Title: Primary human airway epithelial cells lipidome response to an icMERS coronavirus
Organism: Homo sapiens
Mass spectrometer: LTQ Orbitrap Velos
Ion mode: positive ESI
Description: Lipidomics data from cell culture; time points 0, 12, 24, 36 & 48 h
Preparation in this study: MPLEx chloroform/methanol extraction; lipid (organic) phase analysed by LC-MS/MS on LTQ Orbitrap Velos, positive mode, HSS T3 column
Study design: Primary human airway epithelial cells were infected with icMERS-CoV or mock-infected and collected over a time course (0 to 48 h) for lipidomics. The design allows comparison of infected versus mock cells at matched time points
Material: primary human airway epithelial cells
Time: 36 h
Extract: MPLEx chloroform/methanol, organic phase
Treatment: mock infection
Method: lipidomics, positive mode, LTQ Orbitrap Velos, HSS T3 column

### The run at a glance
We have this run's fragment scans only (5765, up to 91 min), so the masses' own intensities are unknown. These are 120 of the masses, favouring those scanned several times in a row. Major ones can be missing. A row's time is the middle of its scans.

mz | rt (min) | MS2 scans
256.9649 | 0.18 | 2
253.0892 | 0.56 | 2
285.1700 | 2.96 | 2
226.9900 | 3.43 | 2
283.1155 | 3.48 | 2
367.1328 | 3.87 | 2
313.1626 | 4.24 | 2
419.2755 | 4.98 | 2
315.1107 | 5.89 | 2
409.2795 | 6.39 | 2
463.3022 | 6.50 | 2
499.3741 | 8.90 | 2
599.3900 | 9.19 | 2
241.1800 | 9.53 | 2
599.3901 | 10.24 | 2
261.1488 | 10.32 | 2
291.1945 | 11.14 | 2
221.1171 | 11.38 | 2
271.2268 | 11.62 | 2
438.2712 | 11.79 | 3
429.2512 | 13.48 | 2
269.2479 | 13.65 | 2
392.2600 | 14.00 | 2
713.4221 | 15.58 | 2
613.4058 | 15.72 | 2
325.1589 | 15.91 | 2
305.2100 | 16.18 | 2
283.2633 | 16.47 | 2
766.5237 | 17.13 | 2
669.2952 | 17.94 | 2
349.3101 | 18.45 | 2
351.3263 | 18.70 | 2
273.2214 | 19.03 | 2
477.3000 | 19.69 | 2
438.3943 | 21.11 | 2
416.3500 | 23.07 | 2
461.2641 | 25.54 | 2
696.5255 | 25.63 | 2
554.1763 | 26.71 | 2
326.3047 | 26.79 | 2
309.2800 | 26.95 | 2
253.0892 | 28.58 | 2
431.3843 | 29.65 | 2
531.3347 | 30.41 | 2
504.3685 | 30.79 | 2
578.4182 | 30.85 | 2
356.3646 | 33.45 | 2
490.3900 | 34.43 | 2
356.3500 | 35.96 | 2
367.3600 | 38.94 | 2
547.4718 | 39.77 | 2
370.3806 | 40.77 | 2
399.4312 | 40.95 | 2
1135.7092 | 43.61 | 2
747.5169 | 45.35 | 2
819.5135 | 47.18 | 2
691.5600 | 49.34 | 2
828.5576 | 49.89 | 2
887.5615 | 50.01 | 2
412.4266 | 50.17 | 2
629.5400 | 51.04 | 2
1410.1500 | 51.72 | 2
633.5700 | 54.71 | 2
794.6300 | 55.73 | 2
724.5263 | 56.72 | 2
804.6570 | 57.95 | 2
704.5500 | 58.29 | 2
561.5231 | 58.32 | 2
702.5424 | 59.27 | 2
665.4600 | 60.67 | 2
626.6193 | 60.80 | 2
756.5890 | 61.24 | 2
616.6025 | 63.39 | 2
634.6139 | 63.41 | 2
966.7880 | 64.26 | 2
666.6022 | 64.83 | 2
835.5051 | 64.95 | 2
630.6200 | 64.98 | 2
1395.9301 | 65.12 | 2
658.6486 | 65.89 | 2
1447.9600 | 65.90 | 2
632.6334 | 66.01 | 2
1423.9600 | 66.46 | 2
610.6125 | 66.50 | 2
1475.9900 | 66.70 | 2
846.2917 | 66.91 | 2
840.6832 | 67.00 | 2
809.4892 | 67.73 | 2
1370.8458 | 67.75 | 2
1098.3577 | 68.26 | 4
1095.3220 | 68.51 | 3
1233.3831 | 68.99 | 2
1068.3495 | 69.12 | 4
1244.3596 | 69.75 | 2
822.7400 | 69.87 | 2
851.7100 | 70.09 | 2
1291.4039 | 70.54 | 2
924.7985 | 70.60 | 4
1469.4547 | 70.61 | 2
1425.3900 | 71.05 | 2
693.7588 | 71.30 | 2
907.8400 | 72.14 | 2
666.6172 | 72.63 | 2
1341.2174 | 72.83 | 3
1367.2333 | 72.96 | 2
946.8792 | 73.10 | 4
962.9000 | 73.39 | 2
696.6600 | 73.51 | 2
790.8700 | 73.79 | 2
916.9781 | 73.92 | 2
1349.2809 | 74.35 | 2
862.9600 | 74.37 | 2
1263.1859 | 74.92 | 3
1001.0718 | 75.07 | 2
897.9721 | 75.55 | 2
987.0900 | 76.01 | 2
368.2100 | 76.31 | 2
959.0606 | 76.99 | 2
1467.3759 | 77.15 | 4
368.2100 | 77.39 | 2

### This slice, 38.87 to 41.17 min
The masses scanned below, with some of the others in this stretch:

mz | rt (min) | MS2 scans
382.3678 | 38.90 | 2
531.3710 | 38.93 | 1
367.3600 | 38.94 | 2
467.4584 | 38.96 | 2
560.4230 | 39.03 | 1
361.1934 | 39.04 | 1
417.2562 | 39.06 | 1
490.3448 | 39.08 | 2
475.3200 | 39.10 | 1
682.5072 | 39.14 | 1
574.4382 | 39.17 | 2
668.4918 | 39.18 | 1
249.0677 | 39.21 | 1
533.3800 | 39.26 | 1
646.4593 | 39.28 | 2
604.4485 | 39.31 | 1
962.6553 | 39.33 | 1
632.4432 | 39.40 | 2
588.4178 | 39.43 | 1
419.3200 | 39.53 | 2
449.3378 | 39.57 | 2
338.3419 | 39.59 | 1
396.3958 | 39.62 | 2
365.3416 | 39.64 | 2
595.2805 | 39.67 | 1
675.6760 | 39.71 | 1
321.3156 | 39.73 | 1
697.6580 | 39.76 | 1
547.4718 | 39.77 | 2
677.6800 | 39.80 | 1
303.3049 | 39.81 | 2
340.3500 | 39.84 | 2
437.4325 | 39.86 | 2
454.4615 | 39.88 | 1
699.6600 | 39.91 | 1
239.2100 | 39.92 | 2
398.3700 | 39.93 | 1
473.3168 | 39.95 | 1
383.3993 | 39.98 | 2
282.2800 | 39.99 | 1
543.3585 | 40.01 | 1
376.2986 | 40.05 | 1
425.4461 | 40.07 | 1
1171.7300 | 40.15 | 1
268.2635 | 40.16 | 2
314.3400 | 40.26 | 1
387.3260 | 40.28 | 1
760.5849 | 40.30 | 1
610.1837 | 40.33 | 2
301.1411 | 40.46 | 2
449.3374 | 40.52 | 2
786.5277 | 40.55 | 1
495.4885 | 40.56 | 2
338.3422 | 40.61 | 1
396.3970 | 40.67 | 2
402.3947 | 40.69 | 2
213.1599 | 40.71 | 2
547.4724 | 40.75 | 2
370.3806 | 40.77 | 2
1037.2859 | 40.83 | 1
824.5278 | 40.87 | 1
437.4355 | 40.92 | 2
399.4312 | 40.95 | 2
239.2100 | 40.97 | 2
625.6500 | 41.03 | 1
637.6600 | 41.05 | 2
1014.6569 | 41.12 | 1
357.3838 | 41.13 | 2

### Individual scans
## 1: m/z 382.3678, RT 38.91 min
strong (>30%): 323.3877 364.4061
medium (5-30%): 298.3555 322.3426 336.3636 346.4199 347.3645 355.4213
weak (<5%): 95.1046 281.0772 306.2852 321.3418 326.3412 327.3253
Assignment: Tentative composition C24H48NO2+. Much of the strong signal is not assigned to this ion.

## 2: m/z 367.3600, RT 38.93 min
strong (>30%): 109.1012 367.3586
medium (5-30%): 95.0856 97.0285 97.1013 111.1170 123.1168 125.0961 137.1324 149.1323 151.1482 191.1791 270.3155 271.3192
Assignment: By mass alone: 151.1482 C11H19+, 149.1323 C11H17+, 137.1324 C10H17+, 123.1168 C9H15+, 111.1170 C8H15+, 109.1012 C8H13+, 97.1013 C7H13+, 95.0856 C7H11+.

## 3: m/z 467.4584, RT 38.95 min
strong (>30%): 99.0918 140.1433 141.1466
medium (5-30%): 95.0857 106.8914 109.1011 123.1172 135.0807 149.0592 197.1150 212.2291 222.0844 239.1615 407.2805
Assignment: By mass alone: 140.1433 C9H18N+, 123.1172 C9H15+, 109.1011 C8H13+, 99.0918 C5H11N2+, 95.0857 C7H11+.

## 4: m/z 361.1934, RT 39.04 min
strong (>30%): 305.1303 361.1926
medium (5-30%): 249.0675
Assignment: Tentative composition C21H30O3P+. Confidence 0.63.
Peak assignments:
- 361.1926 = precursor
- 305.1303 = C17H22O3P+ loss of C4H8
- 249.0675 = C13H14O3P+
Chance of each structure for C21H29O3P [M+H]+:
- 16% CC(C)(C)c1ccc(OP(C)(=O)Oc2ccc(C(C)(C)C)cc2)cc1
- 3% CC(C)(C)c1ccccc1OP(C)(=O)Oc1ccccc1C(C)(C)C (in silico)
- 81% something else

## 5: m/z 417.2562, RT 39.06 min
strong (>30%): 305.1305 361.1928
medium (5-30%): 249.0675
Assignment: Ion C25H38O3P+, likely [M+H]+ of C25H37O3P; structure open. Confidence 0.90.
Peak assignments:
- 361.1928 = C21H30O3P+ loss of C4H8
- 305.1305 = C17H22O3P+
- 249.0675 = C13H14O3P+
Chance of each structure for C25H37O3P [M+H]+:
- 8% CC(C)(C)c1ccc(OP(C)(=O)Oc2ccc(C(C)(C)C)cc2C(C)(C)C)cc1 (in silico)
- 5% Cc1ccc(OP(O)Oc2ccc(C(C)(C)C)cc2C(C)(C)C)c(C(C)(C)C)c1
- 4% Cc1cc(C(C)(C)C)ccc1OP(O)Oc1ccc(C(C)(C)C)cc1C(C)(C)C
- 83% something else

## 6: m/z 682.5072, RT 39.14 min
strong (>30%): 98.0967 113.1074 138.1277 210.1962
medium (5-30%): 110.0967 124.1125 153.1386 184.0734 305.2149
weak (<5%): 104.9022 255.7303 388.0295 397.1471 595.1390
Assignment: By mass alone: 153.1386 C9H17N2+, 138.1277 C9H16N+, 124.1125 C8H14N+, 113.1074 C6H13N2+, 110.0967 C7H12N+, 98.0967 C6H12N+.

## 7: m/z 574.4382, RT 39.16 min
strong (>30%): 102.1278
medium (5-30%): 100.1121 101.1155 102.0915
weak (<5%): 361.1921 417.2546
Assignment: By mass alone: 102.1278 C6H16N+, 100.1121 C6H14N+.

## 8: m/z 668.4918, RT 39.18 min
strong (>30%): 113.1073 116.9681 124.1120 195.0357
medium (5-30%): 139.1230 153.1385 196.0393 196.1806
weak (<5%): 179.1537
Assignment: By mass alone: 153.1385 C9H17N2+, 139.1230 C8H15N2+, 124.1120 C8H14N+, 113.1073 C6H13N2+.

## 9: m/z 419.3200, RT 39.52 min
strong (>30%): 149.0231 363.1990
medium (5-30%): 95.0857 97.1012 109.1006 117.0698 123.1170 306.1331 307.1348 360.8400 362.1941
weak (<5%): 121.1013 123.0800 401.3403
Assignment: By mass alone: 123.1170 C9H15+, 117.0698 C9H9+, 97.1012 C7H13+, 95.0857 C7H11+.

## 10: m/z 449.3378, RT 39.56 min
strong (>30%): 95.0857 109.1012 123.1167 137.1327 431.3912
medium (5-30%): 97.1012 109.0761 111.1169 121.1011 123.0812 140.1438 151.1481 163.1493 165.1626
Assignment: Tentative composition C26H45N2O4+. A better scan would help confirm this. Confidence 0.64.
Peak assignments:
- 165.1626 = C12H21+
- 163.1493 = C12H19+
- 151.1481 = C11H19+
- 140.1438 = C9H18N+
- 137.1327 = C10H17+
- 123.1167 = C9H15+
- 123.0812 = C8H11O+
- 121.1011 = C9H13+
- 111.1169 = C8H15+
- 109.1012 = C8H13+
- 109.0761 = C6H9N2+
- 97.1012 = C7H13+
- 95.0857 = C7H11+

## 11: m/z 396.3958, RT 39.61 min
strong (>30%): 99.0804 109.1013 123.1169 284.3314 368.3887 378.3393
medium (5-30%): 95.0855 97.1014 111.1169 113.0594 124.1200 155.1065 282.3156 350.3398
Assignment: By mass alone: 123.1169 C9H15+, 111.1169 C8H15+, 109.1013 C8H13+, 97.1014 C7H13+, 95.0855 C7H11+.

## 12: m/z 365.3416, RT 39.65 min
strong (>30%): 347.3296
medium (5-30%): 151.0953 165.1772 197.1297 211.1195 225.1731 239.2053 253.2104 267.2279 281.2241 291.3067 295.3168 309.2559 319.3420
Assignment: Tentative composition C24H45O2+. Much of the strong signal is not assigned to this ion.

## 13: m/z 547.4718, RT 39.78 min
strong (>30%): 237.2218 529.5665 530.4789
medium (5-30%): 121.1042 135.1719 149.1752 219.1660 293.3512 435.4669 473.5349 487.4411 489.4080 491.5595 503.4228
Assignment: Tentative composition C35H63O4+.

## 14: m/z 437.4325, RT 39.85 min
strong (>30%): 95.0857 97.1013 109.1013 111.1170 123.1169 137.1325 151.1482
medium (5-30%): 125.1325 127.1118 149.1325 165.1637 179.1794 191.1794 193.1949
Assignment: Ion C29H57O2+, likely [M+H]+ of C29H56O2; structure open. Confidence 0.86.
Peak assignments:
- 193.1949 = C14H25+
- 191.1794 = C14H23+
- 179.1794 = C13H23+
- 165.1637 = C12H21+
- 151.1482 = C11H19+
- 149.1325 = C11H17+
- 137.1325 = C10H17+
- 127.1118 = C8H15O+
- 125.1325 = C9H17+
- 123.1169 = C9H15+
- 111.1170 = C8H15+
- 109.1013 = C8H13+
- 97.1013 = C7H13+
- 95.0857 = C7H11+

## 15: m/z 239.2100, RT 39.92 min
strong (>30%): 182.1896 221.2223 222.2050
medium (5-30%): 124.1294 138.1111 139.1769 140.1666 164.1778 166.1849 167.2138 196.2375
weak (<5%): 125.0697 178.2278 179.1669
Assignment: Composition C14H27N2O+; not identified further. A better scan would help confirm this. Much of the strong signal is not assigned to this ion.

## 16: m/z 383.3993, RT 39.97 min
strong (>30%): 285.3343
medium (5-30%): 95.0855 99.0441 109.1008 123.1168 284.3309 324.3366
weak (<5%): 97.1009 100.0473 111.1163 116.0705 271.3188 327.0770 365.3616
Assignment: By mass alone: 123.1168 C9H15+, 109.1008 C8H13+, 95.0855 C7H11+.

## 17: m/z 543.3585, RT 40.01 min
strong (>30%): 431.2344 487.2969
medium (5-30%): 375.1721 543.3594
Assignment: Ion C33H52O4P+, likely [M+H]+ of C33H51O4P; structure open. Confidence 0.91.
Peak assignments:
- 543.3594 = precursor
- 487.2969 = C29H44O4P+ loss of C4H8
- 431.2344 = C25H36O4P+
- 375.1721 = C21H28O4P+
Chance of each structure for C33H51O4P [M+H]+:
- 12% CCC(C)OP1(=O)Oc2c(cc(C(C)(C)C)cc2C(C)(C)C)Cc2cc(C(C)(C)C)cc(C(C)(C)C)c2O1
- 88% something else

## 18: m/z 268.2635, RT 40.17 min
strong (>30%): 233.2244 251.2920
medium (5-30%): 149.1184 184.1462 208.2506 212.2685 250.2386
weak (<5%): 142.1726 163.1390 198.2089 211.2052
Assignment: Tentative composition C17H34NO+. Much of the strong signal is not assigned to this ion.

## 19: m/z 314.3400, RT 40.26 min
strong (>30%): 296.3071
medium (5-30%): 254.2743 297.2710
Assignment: Tentative composition C20H44NO+. A better scan would help confirm this. Confidence 0.56.

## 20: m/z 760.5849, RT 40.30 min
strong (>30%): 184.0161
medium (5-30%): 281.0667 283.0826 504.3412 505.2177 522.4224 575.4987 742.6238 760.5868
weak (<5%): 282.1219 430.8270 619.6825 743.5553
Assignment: Tentative composition C42H83NO8P+. Confidence 0.84.
Peak assignments:
- 760.5868 = precursor
- 743.5553 = C42H80O8P+ loss of NH3
- 504.3412 = C26H51NO6P+
- 184.0161 = C7H7NO3P+

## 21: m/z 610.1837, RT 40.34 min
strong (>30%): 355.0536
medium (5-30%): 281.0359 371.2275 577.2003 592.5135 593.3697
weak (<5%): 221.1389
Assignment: Likely siloxane background ion. A better scan would help confirm this. Confidence 0.93.

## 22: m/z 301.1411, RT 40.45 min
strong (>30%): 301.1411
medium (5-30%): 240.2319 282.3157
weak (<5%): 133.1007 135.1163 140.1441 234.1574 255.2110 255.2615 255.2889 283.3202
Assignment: Tentative composition C16H22NaO4+. The call may need more than this one scan.

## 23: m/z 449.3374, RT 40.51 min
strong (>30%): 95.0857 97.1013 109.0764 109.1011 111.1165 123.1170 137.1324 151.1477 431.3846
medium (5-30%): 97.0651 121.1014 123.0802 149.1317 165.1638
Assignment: Ranked ion formulas (unconfirmed): C26H45N2O4+ 0.53. Top candidate: [M+H]+ of C26H44N2O4. If C26H45N2O4+: assigned product ions: 165.1638 C12H21+, 151.1477 C11H19+, 149.1317 C11H17+, 137.1324 C10H17+, 123.1170 C9H15+, 123.0802 C8H11O+, 121.1014 C9H13+, 111.1165 C8H15+, 109.1011 C8H13+, 109.0764 C6H9N2+, 97.1013 C7H13+, 97.0651 C6H9O+, 95.0857 C7H11+.

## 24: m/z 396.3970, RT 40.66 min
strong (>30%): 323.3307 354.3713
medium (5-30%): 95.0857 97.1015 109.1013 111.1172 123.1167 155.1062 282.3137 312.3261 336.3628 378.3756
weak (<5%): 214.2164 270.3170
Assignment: By mass alone: 123.1167 C9H15+, 111.1172 C8H15+, 109.1013 C8H13+, 97.1015 C7H13+, 95.0857 C7H11+.

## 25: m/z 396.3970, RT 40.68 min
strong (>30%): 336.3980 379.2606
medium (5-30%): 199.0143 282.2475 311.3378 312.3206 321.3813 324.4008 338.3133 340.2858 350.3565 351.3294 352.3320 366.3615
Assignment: Mass differences fit C2H6O to 350.3565.

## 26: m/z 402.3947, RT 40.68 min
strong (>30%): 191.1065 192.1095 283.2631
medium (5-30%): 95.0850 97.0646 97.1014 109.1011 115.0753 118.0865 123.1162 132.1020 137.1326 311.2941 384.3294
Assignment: By mass alone: 137.1326 C10H17+, 118.0865 C5H12NO2+, 109.1011 C8H13+, 97.1014 C7H13+.

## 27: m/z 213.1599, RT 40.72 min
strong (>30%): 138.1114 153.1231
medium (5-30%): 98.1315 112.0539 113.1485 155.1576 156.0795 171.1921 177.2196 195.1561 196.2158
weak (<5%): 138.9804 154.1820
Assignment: Composition C11H21N2O2+; not identified further. A better scan would help confirm this. Much of the strong signal is not assigned to this ion.

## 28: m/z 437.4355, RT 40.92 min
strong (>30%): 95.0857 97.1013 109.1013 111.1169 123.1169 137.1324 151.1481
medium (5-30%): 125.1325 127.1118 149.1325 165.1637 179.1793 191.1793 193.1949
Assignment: Ion C29H57O2+, likely [M+H]+ of C29H56O2; structure open. Confidence 0.86.
Peak assignments:
- 193.1949 = C14H25+
- 191.1793 = C14H23+
- 179.1793 = C13H23+
- 165.1637 = C12H21+
- 151.1481 = C11H19+
- 149.1325 = C11H17+
- 137.1324 = C10H17+
- 127.1118 = C8H15O+
- 125.1325 = C9H17+
- 123.1169 = C9H15+
- 111.1169 = C8H15+
- 109.1013 = C8H13+
- 97.1013 = C7H13+
- 95.0857 = C7H11+

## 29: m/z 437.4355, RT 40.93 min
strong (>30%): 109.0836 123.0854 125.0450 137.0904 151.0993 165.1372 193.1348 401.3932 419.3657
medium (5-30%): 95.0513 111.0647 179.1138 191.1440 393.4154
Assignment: Composition C29H57O2+; not identified further. A better scan would help confirm this. Much of the strong signal is not assigned to this ion.

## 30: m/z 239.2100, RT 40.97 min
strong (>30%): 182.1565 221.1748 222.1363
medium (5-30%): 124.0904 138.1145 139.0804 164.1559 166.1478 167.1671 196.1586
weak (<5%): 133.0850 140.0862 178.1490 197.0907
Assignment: Composition C14H27N2O+; not identified further. A better scan would help confirm this. Much of the strong signal is not assigned to this ion.

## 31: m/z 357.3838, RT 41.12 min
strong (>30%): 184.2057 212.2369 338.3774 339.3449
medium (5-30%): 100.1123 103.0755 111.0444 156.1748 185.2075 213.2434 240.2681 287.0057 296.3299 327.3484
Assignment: By mass alone: 156.1748 C10H22N+, 100.1123 C6H14N+.

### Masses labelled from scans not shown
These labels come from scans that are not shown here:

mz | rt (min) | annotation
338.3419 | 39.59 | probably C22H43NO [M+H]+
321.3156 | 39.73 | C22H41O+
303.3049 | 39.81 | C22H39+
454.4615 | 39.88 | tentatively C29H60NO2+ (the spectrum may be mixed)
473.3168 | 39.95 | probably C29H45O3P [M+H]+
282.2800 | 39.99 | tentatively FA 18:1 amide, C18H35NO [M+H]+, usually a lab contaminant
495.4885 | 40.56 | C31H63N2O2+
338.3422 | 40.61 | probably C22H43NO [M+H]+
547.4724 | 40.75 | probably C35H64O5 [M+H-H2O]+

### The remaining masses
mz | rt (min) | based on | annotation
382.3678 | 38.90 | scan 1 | tentatively C24H48NO2+ (the spectrum may be mixed)
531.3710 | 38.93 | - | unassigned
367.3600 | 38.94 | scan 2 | unassigned
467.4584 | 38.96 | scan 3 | unassigned
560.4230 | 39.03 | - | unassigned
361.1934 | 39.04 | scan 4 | tentatively C21H30O3P+
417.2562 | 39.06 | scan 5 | probably C25H37O3P [M+H]+
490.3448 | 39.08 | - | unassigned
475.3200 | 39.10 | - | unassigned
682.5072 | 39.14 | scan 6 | unassigned
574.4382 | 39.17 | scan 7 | unassigned
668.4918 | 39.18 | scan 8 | unassigned
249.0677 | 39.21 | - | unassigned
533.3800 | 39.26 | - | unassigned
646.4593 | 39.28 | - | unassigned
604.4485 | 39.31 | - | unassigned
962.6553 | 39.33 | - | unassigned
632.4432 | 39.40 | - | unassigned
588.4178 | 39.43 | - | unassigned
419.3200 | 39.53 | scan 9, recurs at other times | unassigned (perhaps background, or a peak's tail)
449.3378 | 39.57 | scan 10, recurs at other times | tentatively C26H45N2O4+ (perhaps background, or a peak's tail)
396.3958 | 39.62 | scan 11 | unassigned
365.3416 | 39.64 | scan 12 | tentatively C24H45O2+ (the spectrum may be mixed)
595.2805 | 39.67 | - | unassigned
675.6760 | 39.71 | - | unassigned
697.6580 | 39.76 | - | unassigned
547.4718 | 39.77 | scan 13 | tentatively C35H63O4+
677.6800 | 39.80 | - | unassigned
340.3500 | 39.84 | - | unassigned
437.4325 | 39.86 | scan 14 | probably C29H56O2 [M+H]+
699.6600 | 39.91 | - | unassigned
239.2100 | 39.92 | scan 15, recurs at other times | probably C14H27N2O+ (the spectrum may be mixed) (perhaps background, or a peak's tail)
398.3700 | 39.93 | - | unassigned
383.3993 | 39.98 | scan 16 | unassigned
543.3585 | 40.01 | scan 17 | probably C33H51O4P [M+H]+
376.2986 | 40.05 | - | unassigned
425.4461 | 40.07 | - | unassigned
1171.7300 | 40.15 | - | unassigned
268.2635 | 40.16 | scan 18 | tentatively C17H34NO+ (the spectrum may be mixed)
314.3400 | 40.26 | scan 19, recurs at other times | tentatively C20H44NO+ (perhaps background, or a peak's tail)
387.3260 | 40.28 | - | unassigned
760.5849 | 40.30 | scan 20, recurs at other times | tentatively C42H83NO8P+ (perhaps background, or a peak's tail)
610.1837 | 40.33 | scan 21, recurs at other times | probably a siloxane background ion (perhaps background, or a peak's tail)
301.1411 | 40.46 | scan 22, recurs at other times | tentatively C16H22NaO4+ (perhaps background, or a peak's tail)
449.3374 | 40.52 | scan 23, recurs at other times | unassigned (perhaps background, or a peak's tail)
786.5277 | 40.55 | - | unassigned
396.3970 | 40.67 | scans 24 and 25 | unassigned
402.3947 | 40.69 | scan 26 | unassigned
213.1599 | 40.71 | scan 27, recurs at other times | probably C11H21N2O2+ (the spectrum may be mixed) (perhaps background, or a peak's tail)
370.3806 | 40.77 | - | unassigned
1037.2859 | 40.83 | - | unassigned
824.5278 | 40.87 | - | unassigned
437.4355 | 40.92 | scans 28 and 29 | probably C29H56O2 [M+H]+
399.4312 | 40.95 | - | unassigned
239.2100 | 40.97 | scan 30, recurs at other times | probably C14H27N2O+ (the spectrum may be mixed) (perhaps background, or a peak's tail)
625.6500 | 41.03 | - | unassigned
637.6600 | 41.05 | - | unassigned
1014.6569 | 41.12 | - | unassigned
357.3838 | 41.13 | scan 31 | unassigned